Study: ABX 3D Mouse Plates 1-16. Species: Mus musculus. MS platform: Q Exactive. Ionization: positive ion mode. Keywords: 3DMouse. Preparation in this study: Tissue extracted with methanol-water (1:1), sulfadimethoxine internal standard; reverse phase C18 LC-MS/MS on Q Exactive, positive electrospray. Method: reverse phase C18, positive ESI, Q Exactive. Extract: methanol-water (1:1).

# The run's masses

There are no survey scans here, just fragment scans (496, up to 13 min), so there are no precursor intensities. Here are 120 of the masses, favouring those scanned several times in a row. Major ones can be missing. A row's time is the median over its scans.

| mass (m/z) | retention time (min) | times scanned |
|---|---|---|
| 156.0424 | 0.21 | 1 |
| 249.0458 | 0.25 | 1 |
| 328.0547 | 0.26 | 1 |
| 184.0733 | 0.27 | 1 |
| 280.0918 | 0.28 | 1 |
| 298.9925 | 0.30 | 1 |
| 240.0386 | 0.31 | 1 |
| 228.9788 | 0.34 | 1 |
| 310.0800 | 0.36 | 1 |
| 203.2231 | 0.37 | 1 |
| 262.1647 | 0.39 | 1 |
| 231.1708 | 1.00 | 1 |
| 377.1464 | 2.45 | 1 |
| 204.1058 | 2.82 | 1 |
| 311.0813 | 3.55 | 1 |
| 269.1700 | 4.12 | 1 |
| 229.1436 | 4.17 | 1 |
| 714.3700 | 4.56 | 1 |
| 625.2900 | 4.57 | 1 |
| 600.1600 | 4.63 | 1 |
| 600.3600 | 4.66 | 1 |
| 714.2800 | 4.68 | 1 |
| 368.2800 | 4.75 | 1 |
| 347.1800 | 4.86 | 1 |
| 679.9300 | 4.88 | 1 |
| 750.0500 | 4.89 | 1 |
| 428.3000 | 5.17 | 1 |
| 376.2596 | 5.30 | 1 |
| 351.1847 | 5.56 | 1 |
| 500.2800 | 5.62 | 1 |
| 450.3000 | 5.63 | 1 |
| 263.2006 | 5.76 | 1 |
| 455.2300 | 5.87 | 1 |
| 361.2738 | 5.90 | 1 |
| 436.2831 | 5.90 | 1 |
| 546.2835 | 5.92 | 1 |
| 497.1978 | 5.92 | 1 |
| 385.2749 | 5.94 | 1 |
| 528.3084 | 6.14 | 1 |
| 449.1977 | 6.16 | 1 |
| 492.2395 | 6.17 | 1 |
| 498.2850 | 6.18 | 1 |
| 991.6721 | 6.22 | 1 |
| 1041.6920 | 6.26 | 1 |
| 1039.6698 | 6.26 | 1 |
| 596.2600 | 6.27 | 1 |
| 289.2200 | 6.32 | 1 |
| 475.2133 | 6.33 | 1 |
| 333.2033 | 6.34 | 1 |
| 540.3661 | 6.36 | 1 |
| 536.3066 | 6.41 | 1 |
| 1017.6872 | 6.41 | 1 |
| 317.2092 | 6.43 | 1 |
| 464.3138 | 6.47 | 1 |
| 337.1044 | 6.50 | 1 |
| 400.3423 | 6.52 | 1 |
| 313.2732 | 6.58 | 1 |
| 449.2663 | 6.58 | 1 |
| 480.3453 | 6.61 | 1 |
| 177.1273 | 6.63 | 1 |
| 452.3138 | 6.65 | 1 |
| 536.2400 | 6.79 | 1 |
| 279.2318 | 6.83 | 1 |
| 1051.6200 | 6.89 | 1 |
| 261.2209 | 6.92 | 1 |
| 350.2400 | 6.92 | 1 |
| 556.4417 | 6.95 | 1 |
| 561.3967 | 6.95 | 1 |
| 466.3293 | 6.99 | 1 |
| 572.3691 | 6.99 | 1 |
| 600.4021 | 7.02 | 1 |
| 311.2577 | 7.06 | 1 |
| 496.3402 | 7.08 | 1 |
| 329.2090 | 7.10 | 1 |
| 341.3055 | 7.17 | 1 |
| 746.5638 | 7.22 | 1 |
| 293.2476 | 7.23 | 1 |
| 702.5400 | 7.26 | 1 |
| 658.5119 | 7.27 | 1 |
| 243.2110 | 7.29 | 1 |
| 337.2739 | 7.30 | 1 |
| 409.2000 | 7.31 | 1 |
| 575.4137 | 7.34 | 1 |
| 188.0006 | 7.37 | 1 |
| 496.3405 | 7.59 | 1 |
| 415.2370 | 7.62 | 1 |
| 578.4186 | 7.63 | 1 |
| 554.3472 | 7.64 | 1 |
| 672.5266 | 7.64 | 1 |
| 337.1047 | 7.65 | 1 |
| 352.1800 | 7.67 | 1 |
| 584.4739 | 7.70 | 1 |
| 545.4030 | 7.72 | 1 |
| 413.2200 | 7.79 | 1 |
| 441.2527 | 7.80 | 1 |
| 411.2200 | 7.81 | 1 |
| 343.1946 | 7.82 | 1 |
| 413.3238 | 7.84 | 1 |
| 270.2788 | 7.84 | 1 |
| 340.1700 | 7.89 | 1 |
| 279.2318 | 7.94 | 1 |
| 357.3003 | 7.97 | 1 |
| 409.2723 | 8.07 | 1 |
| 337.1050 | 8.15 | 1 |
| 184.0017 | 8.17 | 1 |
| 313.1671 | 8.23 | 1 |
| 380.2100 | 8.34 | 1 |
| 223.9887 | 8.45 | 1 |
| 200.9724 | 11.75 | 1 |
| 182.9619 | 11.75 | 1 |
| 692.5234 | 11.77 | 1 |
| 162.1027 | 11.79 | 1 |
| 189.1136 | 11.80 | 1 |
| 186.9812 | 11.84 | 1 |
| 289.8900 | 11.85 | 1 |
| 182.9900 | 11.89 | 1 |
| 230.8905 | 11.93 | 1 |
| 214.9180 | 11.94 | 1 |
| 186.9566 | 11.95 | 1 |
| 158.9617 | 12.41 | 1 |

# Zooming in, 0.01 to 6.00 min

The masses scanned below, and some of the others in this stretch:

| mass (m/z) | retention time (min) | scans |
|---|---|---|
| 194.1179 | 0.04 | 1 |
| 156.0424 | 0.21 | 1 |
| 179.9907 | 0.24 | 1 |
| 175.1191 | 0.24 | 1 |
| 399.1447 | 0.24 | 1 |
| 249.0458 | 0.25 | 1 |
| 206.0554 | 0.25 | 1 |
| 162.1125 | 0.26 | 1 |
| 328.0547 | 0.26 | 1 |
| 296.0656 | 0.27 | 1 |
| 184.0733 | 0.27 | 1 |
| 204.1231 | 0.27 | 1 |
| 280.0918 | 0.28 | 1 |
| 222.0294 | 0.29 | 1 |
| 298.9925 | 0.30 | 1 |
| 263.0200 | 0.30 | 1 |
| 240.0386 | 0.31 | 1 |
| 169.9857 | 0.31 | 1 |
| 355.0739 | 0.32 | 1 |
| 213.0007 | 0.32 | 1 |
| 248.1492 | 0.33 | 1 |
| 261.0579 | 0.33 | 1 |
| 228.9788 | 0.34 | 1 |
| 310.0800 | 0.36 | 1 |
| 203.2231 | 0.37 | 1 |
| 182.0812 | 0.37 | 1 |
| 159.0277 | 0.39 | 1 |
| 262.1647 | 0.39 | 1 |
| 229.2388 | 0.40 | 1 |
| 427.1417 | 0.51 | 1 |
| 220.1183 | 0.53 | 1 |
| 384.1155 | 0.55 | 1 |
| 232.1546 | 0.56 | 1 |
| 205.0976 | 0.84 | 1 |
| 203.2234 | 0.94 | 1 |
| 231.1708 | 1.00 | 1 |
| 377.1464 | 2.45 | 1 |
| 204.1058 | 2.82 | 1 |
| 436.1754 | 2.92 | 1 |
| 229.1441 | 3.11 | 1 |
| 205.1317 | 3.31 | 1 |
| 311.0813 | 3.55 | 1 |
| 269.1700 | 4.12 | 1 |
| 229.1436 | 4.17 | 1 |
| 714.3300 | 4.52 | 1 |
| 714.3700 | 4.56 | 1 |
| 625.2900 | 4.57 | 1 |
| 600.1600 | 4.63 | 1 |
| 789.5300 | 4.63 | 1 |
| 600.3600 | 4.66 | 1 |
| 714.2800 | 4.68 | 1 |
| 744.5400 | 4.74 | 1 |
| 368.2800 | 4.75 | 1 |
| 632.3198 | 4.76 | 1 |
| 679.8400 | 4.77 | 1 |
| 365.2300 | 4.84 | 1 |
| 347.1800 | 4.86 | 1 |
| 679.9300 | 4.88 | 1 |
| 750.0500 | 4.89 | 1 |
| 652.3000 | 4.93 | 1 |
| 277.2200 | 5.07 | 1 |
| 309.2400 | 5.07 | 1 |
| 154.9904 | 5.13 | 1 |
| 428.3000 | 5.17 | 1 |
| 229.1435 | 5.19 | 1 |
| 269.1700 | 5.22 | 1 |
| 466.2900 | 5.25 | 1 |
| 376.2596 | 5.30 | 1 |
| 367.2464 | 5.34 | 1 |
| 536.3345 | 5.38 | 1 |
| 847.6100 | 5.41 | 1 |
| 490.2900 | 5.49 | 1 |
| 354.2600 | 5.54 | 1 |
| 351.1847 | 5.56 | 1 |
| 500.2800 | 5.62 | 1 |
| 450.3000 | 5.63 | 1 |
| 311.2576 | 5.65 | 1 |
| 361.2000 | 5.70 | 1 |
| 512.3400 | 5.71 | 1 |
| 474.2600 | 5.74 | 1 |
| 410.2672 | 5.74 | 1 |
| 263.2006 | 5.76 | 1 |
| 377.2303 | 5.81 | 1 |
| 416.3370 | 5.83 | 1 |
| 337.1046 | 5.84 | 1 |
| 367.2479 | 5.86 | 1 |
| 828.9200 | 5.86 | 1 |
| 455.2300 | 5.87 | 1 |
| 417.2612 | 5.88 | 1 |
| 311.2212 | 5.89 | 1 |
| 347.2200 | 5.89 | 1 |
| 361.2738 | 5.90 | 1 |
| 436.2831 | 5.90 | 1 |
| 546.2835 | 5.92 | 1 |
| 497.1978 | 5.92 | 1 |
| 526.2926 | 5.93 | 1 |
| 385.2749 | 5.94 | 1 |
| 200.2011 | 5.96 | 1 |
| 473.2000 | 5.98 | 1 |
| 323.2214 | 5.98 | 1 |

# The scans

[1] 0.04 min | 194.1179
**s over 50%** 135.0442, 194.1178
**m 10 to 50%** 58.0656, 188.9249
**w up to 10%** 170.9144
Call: Tentatively (4-carboxyphenyl)methyl-trimethylazanium, C[N+](C)(C)Cc1ccc(C(=O)O)cc1 or a related isomer (C11H16NO2, [M]+). Class: Benzene and substituted derivatives.
Assigned peaks:
  58.0656 = C3H8N+
  135.0442 = C8H7O2+ (C3H9N lost)
  194.1178 = C11H16NO2+ precursor
Ranked candidates for C11H16NO2 [M]+:
  (4-carboxyphenyl)methyl-trimethylazanium, C[N+](C)(C)Cc1ccc(C(=O)O)cc1 (0.39)
  (3-carboxyphenyl)methyl-trimethylazanium, C[N+](C)(C)Cc1cccc(C(=O)O)c1 (0.03)
  other (0.58)

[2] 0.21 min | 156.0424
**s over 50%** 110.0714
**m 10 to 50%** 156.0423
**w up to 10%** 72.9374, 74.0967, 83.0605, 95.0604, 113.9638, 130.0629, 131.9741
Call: Reads as inorganic or metal-containing ion. This scan alone may not settle the call.

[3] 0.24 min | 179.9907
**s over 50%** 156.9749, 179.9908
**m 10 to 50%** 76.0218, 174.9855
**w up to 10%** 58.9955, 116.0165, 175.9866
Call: Reads as inorganic or metal-containing ion. This scan alone may not settle the call.

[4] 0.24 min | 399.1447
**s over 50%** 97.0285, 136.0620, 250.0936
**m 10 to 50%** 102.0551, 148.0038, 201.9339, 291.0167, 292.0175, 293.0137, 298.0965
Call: Ion C15H23N6O5S+, likely [M]+ of C15H23N6O5S; structure open. Class: 5'-deoxyribonucleosides.
Assigned peaks:
  97.0285 = C5H5O2+
  102.0551 = C4H8NO2+
  136.0620 = C5H6N5+
  250.0936 = C10H12N5O3+
  298.0965 = C11H16N5O3S+

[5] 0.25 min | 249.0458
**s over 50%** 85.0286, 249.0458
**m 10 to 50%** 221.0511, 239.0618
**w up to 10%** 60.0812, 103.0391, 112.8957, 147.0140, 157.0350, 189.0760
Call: Losses from the precursor: CO to 221.0511. Candidate ion formulas, none certain: C9H14ClN2O2S+ 0.25; C8H14N2O3PS+ 0.22.

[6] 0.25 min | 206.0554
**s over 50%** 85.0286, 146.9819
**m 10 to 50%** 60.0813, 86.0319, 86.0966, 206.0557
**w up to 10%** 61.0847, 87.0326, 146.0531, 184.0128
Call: Tentatively Phosphocholine, C[N+](C)(C)CCOP(=O)([O-])O (C5H14NO4P, [M+Na]+).
Assigned peaks:
  60.0813 = C3H10N+
  86.0966 = C5H12N+
  146.9819 = C2H5NaO4P+ (C3H9N lost)
  206.0557 = C5H14NNaO4P+ precursor
Ranked candidates for C5H14NO4P [M+Na]+:
  Phosphocholine, C[N+](C)(C)CCOP(=O)([O-])O (0.67)
  other (0.33)

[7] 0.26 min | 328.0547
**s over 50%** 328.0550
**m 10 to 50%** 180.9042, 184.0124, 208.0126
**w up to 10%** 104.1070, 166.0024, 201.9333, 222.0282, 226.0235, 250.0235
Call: Losses from the precursor: C6H10O5 to 166.0024. Small ions: 104.1070 C5H14NO+.

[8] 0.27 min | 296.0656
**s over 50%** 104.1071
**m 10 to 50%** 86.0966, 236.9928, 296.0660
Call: Likely Glycero-3-phosphocholine, C[N+](C)(C)CCOP(=O)([O-])OCC(O)CO (C8H20NO6P, [M+K]+). Class: Glycerophospholipids.
Assigned peaks:
  86.0966 = C5H12N+
  104.1071 = C5H14NO+ choline
  236.9928 = C5H11KO6P+ (piece *CCOP(=O)([O-])OCC(O)CO)
  296.0660 = C8H20KNO6P+ precursor
Ranked candidates for C8H20NO6P [M+K]+:
  Glycero-3-phosphocholine, C[N+](C)(C)CCOP(=O)([O-])OCC(O)CO (0.87)
  other (0.13)

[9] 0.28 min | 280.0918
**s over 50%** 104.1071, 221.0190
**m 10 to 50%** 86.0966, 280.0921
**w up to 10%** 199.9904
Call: Elutes with scan 8, and together they fit one molecule, C8H20NO6P, as [M+K]+ there and [M+Na]+ here. Best structure, with high confidence: Glycero-3-phosphocholine, C[N+](C)(C)CCOP(=O)([O-])OCC(O)CO (C8H20NO6P, [M+Na]+). Class: Glycerophospholipids.
Assigned peaks:
  86.0966 = C5H12N+
  104.1071 = C5H14NO+ choline
  221.0190 = C5H11NaO6P+ (piece *CCOP(=O)([O-])OCC(O)CO)
  280.0921 = C8H20NNaO6P+ precursor
Ranked candidates for C8H20NO6P [M+Na]+:
  Glycero-3-phosphocholine, C[N+](C)(C)CCOP(=O)([O-])OCC(O)CO (0.98)
  other (0.02)

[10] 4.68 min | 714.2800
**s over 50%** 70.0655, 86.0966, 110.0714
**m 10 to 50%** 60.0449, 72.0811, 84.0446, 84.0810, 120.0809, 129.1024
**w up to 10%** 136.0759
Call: Small ions: 136.0759 C8H10NO+, 129.1024 C6H13N2O+, 120.0809 C8H10N+, 110.0714 C5H8N3+, 86.0966 C5H12N+, 84.0810 C5H10N+, 84.0446 C4H6NO+, 72.0811 C4H10N+, 70.0655 C4H8N+, 60.0449 C2H6NO+.

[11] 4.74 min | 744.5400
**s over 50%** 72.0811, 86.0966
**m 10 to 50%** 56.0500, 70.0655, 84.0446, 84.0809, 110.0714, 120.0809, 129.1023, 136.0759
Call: Small ions: 136.0759 C8H10NO+, 129.1023 C6H13N2O+, 120.0809 C8H10N+, 110.0714 C5H8N3+, 86.0966 C5H12N+, 84.0809 C5H10N+, 84.0446 C4H6NO+, 72.0811 C4H10N+, 70.0655 C4H8N+, 56.0500 C3H6N+.

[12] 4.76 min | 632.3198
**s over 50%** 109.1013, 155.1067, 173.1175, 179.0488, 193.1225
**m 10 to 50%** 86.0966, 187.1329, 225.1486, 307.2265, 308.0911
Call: Best ion formula, uncertain: C29H50N3O10S+.
Assigned peaks:
  86.0966 = C5H12N+
  109.1013 = C8H13+
  155.1067 = C9H15O2+
  173.1175 = C9H17O3+
  187.1329 = C10H19O3+
  193.1225 = C12H17O2+
  225.1486 = C13H21O3+
  307.2265 = C19H31O3+

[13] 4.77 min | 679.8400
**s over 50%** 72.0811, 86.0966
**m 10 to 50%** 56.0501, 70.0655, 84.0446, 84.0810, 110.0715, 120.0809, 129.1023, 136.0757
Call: Small ions: 136.0757 C8H10NO+, 129.1023 C6H13N2O+, 120.0809 C8H10N+, 110.0715 C5H8N3+, 86.0966 C5H12N+, 84.0810 C5H10N+, 84.0446 C4H6NO+, 72.0811 C4H10N+, 70.0655 C4H8N+, 56.0501 C3H6N+.

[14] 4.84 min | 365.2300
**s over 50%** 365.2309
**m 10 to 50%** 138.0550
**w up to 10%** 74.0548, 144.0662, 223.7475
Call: Best ion formula, uncertain: C19H34NaO5+. This ion alone may not settle the call.

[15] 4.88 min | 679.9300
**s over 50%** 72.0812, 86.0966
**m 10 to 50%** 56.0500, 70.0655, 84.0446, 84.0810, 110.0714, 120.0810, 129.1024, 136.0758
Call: Small ions: 136.0758 C8H10NO+, 129.1024 C6H13N2O+, 120.0810 C8H10N+, 110.0714 C5H8N3+, 86.0966 C5H12N+, 84.0810 C5H10N+, 84.0446 C4H6NO+, 72.0812 C4H10N+, 70.0655 C4H8N+, 56.0500 C3H6N+.

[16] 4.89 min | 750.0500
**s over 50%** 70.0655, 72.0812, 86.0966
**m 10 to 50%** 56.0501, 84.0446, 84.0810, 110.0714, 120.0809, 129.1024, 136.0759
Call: Small ions: 136.0759 C8H10NO+, 129.1024 C6H13N2O+, 120.0809 C8H10N+, 110.0714 C5H8N3+, 86.0966 C5H12N+, 84.0810 C5H10N+, 84.0446 C4H6NO+, 72.0812 C4H10N+, 70.0655 C4H8N+, 56.0501 C3H6N+.

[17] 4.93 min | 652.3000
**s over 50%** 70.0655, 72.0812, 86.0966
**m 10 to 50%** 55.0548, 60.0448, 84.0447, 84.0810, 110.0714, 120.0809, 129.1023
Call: Small ions: 129.1023 C6H13N2O+, 120.0809 C8H10N+, 110.0714 C5H8N3+, 86.0966 C5H12N+, 84.0810 C5H10N+, 84.0447 C4H6NO+, 72.0812 C4H10N+, 70.0655 C4H8N+, 60.0448 C2H6NO+, 55.0548 C4H7+.

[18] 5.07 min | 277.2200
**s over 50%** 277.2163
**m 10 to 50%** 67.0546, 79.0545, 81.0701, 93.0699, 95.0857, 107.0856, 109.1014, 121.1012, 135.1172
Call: Small ions: 67.0546 C5H7+. Candidate ion formulas, none certain: C15H33O2S+ 0.16.

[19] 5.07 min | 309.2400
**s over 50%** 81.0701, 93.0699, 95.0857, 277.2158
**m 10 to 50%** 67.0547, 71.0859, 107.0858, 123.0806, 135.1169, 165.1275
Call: Small ions: 107.0858 C8H11+, 95.0857 C7H11+, 93.0699 C7H9+, 81.0701 C6H9+, 71.0859 C5H11+, 67.0547 C5H7+.

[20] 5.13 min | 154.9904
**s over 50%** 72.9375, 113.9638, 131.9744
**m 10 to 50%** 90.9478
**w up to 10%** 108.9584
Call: Reads as inorganic or metal-containing ion.

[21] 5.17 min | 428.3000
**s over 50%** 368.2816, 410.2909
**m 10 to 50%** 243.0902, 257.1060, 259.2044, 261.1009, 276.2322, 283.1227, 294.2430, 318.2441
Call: Best ion formula, uncertain: C23H42NO6+.
Assigned peaks:
  276.2322 = C18H30NO+
  294.2430 = C18H32NO2+
  318.2441 = C20H32NO2+
  368.2816 = C21H38NO4+ (C2H4O2 lost)
  410.2909 = C23H40NO5+ (H2O lost)

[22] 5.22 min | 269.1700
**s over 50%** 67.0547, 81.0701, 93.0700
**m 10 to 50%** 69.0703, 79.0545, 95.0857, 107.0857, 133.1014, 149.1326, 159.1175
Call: Small ions: 149.1326 C11H17+, 133.1014 C10H13+, 107.0857 C8H11+, 95.0857 C7H11+, 93.0700 C7H9+, 81.0701 C6H9+, 79.0545 C6H7+, 69.0703 C5H9+, 67.0547 C5H7+. Candidate ion formulas, none certain: C19H22F+ 0.23.

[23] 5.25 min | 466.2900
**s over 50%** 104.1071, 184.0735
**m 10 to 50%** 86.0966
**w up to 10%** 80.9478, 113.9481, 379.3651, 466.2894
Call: Ion C22H45NO7P+, likely [M+H]+ of C22H44NO7P; structure open. Class: Glycerophospholipids.
Assigned peaks:
  86.0966 = C5H12N+
  104.1071 = C5H14NO+
  184.0735 = C5H15NO4P+
  466.2894 = C22H45NO7P+ precursor

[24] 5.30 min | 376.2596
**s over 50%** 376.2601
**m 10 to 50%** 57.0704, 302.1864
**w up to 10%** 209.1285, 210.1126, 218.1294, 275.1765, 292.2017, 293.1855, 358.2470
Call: Likely CC(C)(C)C(=O)Nc1cc(NC(=O)C(C)(C)C)cc(NC(=O)C(C)(C)C)c1 (C21H33N3O3, [M+H]+). Class: Benzene and substituted derivatives.
Assigned peaks:
  57.0704 = C4H9+ (piece *C(C)(C)C)
  209.1285 = C11H17N2O2+
  210.1126 = C11H16NO3+
  218.1294 = C12H16N3O+
  275.1765 = C16H23N2O2+ (piece *c1cc(NC(=O)C(C)(C)C)cc(NC(=O)C(C)(C)C)c1)
  292.2017 = C16H26N3O2+ (piece *Nc1cc(NC(=O)C(C)(C)C)cc(NC(=O)C(C)(C)C)c1)
  293.1855 = C16H25N2O3+ (C5H9N lost)
  302.1864 = C17H24N3O2+ (C4H10O lost)
  376.2601 = C21H34N3O3+ precursor
Ranked candidates for C21H33N3O3 [M+H]+:
  CC(C)(C)C(=O)Nc1cc(NC(=O)C(C)(C)C)cc(NC(=O)C(C)(C)C)c1 (0.76)
  other (0.24)

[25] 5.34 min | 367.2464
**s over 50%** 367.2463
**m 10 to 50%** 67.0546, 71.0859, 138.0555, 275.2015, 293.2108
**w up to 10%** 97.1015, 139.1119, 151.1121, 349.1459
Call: Best ion formula, uncertain: C21H35O5+. This scan alone may not settle the call.
Assigned peaks:
  67.0546 = C5H7+
  71.0859 = C5H11+
  97.1015 = C7H13+
  139.1119 = C9H15O+
  151.1121 = C10H15O+
  275.2015 = C18H27O2+ (C3H8O3 lost)
  293.2108 = C18H29O3+ (C3H6O2 lost)
  367.2463 = C21H35O5+ precursor

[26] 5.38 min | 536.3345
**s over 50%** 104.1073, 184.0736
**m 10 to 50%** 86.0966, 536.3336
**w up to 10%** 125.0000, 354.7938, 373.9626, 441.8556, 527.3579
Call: A weak lead: LPC 18:2;O, C26H50NO8P, [M+H]+.
Assigned peaks:
  86.0966 = C5H12N+
  104.1073 = C5H14NO+
  125.0000 = C2H6O4P+
  184.0736 = C5H15NO4P+
  536.3336 = C26H51NO8P+ precursor

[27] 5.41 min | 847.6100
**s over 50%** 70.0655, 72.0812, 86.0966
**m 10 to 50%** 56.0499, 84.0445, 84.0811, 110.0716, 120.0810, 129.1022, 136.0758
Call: Small ions: 136.0758 C8H10NO+, 129.1022 C6H13N2O+, 120.0810 C8H10N+, 110.0716 C5H8N3+, 86.0966 C5H12N+, 84.0811 C5H10N+, 84.0445 C4H6NO+, 72.0812 C4H10N+, 70.0655 C4H8N+, 56.0499 C3H6N+.

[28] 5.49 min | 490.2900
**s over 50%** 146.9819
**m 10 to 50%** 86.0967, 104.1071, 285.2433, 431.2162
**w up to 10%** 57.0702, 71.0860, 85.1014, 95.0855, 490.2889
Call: A weak lead: LPC 14:0, C22H46NO7P, [M+Na]+.
Assigned peaks:
  57.0702 = C4H9+
  71.0860 = C5H11+
  85.1014 = C6H13+
  86.0967 = C5H12N+
  95.0855 = C7H11+
  104.1071 = C5H14NO+
  146.9819 = C2H5NaO4P+
  285.2433 = C17H33O3+
  431.2162 = C19H37NaO7P+ (C3H9N lost)
  490.2889 = C22H46NNaO7P+ precursor

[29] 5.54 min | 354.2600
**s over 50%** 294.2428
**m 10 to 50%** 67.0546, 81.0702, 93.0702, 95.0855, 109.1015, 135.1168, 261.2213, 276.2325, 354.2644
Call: Small ions: 135.1168 C10H15+, 109.1015 C8H13+, 95.0855 C7H11+, 93.0702 C7H9+, 81.0702 C6H9+, 67.0546 C5H7+.

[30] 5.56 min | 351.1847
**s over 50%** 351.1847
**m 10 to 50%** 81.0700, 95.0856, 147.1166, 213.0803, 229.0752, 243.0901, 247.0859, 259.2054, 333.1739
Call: Best ion formula, uncertain: C19H28ClN2O2+.
Assigned peaks:
  81.0700 = C6H9+
  95.0856 = C7H11+
  147.1166 = C11H15+
  243.0901 = C11H16ClN2O2+
  259.2054 = C18H27O+ (CHClN2O lost)
  333.1739 = C19H26ClN2O+ (H2O lost)
  351.1847 = C19H28ClN2O2+ precursor

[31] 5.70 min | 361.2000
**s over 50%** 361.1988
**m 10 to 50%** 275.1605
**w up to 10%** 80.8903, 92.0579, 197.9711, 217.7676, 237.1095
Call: The ion is C19H30NaO5+. This scan alone may not settle the call.

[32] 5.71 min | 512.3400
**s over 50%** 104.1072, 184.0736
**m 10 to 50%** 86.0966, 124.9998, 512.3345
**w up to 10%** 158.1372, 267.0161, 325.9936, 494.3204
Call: Small ions: 104.1072 C5H14NO+, 86.0966 C5H12N+.

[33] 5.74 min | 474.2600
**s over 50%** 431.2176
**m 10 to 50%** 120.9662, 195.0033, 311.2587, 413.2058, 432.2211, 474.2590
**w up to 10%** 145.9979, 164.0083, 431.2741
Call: A weak lead: LPE 16:1, C21H42NO7P, [M+Na]+.
Assigned peaks:
  195.0033 = C3H9NaO6P+
  311.2587 = C19H35O3+
  413.2058 = C19H35NaO6P+ (C2H7NO lost)
  431.2176 = C19H37NaO7P+ (C2H5N lost)
  474.2590 = C21H42NNaO7P+ precursor

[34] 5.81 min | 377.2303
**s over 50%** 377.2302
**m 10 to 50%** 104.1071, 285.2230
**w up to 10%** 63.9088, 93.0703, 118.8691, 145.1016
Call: Ion C20H34NaO5+, likely [M+Na]+ of C20H34O5; structure open.

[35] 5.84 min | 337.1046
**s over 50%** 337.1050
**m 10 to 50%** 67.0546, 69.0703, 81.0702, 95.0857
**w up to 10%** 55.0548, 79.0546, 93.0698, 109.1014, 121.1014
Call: Ion C18H18NaO5+, likely [M+Na]+ of C18H18O5; structure open.
Assigned peaks:
  55.0548 = C4H7+
  67.0546 = C5H7+
  69.0703 = C5H9+
  79.0546 = C6H7+
  81.0702 = C6H9+
  93.0698 = C7H9+
  95.0857 = C7H11+
  109.1014 = C8H13+
  121.1014 = C9H13+
  337.1050 = C18H18NaO5+ precursor

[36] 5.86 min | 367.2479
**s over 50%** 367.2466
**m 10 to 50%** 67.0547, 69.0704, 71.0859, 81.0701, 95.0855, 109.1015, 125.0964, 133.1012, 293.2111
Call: Best ion formula, uncertain: C21H35O5+.
Assigned peaks:
  67.0547 = C5H7+
  69.0704 = C5H9+
  71.0859 = C5H11+
  81.0701 = C6H9+
  95.0855 = C7H11+
  109.1015 = C8H13+
  125.0964 = C8H13O+
  133.1012 = C10H13+
  293.2111 = C18H29O3+ (C3H6O2 lost)
  367.2466 = C21H35O5+ precursor

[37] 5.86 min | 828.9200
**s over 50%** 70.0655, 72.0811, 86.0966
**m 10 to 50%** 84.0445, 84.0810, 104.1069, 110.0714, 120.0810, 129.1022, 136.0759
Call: Small ions: 136.0759 C8H10NO+, 129.1022 C6H13N2O+, 120.0810 C8H10N+, 110.0714 C5H8N3+, 104.1069 C5H14NO+, 86.0966 C5H12N+, 84.0810 C5H10N+, 84.0445 C4H6NO+, 72.0811 C4H10N+, 70.0655 C4H8N+.

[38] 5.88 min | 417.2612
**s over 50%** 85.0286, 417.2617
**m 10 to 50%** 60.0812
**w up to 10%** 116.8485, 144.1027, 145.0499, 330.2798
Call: Ion C23H38NaO5+, likely [M+Na]+ of C23H38O5; structure open.
Assigned peaks:
  85.0286 = C4H5O2+
  145.0499 = C6H9O4+
  417.2617 = C23H38NaO5+ precursor
Ranked candidates for C23H38O5 [M+Na]+:
  Gemeprost, CCCCC(C)(C)C(O)C=CC1C(O)CC(=O)C1CCCCC=CC(=O)OC (0.24)
  other (0.76)

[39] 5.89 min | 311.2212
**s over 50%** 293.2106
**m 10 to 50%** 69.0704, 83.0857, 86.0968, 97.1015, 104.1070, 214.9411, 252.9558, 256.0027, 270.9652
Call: Losses from the precursor: H2O to 293.2106. Small ions: 104.1070 C5H14NO+, 97.1015 C7H13+, 86.0968 C5H12N+, 83.0857 C6H11+, 69.0704 C5H9+.

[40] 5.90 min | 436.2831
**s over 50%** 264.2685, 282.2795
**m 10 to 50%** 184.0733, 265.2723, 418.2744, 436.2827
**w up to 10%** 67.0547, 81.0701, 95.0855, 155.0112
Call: A weak lead: LPE O-16:2, C21H42NO6P, [M+H]+.
Assigned peaks:
  67.0547 = C5H7+
  81.0701 = C6H9+
  95.0855 = C7H11+
  155.0112 = C3H8O5P+
  184.0733 = C5H15NO4P+
  264.2685 = C18H34N+
  282.2795 = C18H36NO+
  436.2827 = C21H43NO6P+ precursor

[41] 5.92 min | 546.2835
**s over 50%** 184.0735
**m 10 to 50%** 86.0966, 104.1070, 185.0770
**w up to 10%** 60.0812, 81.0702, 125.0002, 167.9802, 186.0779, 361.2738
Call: A weak lead: LPS 20:4, C26H44NO9P, [M+H]+.
Assigned peaks:
  60.0812 = C3H10N+
  81.0702 = C6H9+
  86.0966 = C5H12N+
  104.1070 = C5H14NO+
  125.0002 = C2H6O4P+
  184.0735 = C5H15NO4P+
  361.2738 = C23H37O3+

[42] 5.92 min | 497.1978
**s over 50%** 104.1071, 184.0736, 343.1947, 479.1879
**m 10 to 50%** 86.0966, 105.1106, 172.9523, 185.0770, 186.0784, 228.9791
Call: Losses from the precursor: H2O to 479.1879. Small ions: 104.1071 C5H14NO+, 86.0966 C5H12N+.

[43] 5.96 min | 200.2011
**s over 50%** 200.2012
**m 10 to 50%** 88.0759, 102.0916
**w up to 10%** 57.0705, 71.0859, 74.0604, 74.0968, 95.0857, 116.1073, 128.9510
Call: [M+H]+ of C12H25NO; probably Dodecanamide, CCCCCCCCCCCC(N)=O or a near isomer. Class: Fatty Acyls.
Assigned peaks:
  57.0705 = C4H9+
  71.0859 = C5H11+
  74.0604 = C3H8NO+
  74.0968 = C4H12N+
  88.0759 = C4H10NO+
  95.0857 = C7H11+
  102.0916 = C5H12NO+ (C7H14 lost)
  116.1073 = C6H14NO+ (C6H12 lost)
  200.2012 = C12H26NO+ precursor

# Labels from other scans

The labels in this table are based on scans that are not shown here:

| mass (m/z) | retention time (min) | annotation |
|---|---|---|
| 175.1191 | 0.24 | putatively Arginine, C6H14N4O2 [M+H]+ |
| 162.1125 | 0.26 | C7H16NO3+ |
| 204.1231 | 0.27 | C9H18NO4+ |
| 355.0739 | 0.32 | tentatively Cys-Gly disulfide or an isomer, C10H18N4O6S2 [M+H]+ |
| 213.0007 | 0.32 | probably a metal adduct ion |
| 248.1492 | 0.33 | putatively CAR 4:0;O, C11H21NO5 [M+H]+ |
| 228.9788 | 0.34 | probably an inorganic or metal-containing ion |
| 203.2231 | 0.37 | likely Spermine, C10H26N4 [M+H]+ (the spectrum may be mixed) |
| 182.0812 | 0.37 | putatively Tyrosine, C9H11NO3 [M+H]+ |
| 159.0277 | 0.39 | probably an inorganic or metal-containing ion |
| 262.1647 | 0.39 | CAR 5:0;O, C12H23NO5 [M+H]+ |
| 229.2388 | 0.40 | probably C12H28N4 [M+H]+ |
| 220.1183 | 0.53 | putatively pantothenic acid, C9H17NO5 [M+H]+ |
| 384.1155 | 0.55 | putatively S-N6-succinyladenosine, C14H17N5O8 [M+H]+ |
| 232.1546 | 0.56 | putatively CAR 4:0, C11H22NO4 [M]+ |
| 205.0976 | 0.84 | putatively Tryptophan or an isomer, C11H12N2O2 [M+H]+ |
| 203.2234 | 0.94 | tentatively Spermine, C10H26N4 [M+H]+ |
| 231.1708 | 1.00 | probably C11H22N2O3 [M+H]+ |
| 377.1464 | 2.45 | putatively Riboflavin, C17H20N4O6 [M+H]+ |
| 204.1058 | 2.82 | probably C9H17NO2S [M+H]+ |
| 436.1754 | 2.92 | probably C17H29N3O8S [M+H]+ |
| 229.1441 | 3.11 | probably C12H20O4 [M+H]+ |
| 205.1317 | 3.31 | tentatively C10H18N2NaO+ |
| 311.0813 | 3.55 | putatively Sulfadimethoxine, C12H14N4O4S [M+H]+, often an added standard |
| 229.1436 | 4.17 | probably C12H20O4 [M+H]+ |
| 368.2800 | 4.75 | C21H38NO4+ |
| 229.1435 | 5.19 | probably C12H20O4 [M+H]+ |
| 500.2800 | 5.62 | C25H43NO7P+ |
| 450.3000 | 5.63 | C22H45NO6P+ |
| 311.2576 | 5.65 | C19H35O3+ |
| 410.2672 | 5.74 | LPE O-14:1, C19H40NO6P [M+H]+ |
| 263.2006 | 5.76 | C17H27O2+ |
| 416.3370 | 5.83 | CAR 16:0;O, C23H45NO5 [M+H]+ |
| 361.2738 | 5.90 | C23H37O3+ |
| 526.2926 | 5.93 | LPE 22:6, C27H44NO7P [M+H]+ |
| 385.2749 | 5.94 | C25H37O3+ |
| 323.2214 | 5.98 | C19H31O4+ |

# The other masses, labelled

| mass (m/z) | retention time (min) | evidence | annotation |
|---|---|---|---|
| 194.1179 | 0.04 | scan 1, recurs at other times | tentatively (4-carboxyphenyl)methyl-trimethylazanium or an isomer, C11H16NO2 [M]+, usually a lab contaminant (perhaps background, or a peak's tail) |
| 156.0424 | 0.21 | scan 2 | probably an inorganic or metal-containing ion |
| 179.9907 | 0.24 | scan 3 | probably an inorganic or metal-containing ion |
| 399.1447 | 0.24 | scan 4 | probably C15H23N6O5S [M]+ |
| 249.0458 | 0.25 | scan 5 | unknown |
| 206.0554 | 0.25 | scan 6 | tentatively Phosphocholine, C5H14NO4P [M+Na]+ |
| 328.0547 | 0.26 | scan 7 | unknown |
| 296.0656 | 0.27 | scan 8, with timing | probably [M+K]+ of the molecule that gives 280.0918 (Glycero-3-phosphocholine) |
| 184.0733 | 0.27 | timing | probably [M+H]+ of the molecule that gives 206.0554 (tentatively Phosphocholine) |
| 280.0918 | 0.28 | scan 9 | Glycero-3-phosphocholine, C8H20NO6P [M+Na]+ |
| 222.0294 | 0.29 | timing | probably [M+K]+ of the molecule that gives 206.0554 (tentatively Phosphocholine) |
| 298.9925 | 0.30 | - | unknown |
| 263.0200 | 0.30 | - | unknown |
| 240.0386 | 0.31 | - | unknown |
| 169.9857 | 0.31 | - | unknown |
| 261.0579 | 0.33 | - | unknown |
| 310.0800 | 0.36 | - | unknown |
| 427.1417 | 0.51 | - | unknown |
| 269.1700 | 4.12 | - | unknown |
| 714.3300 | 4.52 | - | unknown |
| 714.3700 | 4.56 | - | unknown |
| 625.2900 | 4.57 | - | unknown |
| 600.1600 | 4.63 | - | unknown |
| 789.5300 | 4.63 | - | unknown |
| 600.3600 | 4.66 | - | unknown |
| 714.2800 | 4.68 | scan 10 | unknown |
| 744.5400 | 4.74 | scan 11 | unknown |
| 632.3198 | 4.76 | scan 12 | tentatively C29H50N3O10S+ |
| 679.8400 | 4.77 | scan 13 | unknown |
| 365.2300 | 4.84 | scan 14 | tentatively C19H34NaO5+ |
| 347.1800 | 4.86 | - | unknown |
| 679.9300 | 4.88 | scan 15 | unknown |
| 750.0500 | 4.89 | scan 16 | unknown |
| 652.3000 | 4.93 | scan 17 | unknown |
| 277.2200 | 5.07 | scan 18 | unknown |
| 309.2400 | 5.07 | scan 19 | unknown |
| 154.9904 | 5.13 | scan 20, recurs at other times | probably an inorganic or metal-containing ion (perhaps background, or a peak's tail) |
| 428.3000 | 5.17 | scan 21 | tentatively C23H42NO6+ |
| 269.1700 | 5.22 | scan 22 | unknown |
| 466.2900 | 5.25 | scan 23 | probably C22H44NO7P [M+H]+ |
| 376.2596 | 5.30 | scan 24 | likely CC(C)(C)C(=O)Nc1cc(NC(=O)C(C)(C)C)cc(NC(=O)C(C)(C)C)c1, C21H33N3O3 [M+H]+, usually a lab contaminant |
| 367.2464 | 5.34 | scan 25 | tentatively C21H35O5+ |
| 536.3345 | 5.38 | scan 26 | tentatively LPC 18:2;O, C26H50NO8P [M+H]+ |
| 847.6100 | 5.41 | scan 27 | unknown |
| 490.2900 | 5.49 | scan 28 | tentatively LPC 14:0, C22H46NO7P [M+Na]+ |
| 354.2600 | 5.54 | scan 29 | unknown |
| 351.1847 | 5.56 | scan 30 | tentatively C19H28ClN2O2+ |
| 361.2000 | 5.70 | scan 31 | probably C19H30NaO5+ |
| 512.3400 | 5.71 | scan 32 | unknown |
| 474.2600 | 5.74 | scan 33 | tentatively LPE 16:1, C21H42NO7P [M+Na]+ |
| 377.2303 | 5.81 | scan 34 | probably C20H34O5 [M+Na]+ |
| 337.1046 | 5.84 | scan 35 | probably C18H18O5 [M+Na]+ |
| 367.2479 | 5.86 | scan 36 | tentatively C21H35O5+ |
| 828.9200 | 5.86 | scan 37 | unknown |
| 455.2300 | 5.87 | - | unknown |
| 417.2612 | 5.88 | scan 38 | probably C23H38O5 [M+Na]+ |
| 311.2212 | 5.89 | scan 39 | unknown |
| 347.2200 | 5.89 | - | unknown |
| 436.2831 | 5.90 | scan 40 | tentatively LPE O-16:2, C21H42NO6P [M+H]+ |
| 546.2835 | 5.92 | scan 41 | tentatively LPS 20:4, C26H44NO9P [M+H]+ |
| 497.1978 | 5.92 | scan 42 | unknown |
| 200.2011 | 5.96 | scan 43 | likely Dodecanamide or an isomer, C12H25NO [M+H]+, usually a lab contaminant |
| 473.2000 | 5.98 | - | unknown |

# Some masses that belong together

- At 0.25 min, 3 masses probably come from one molecule, tentatively Phosphocholine (C5H14NO4P): 206.0554 [M+Na]+, 184.0733 [M+H]+ and 222.0294 [M+K]+.
- At 0.28 min, 2 masses probably come from one molecule, Glycero-3-phosphocholine (C8H20NO6P): 280.0918 [M+Na]+ and 296.0656 [M+K]+.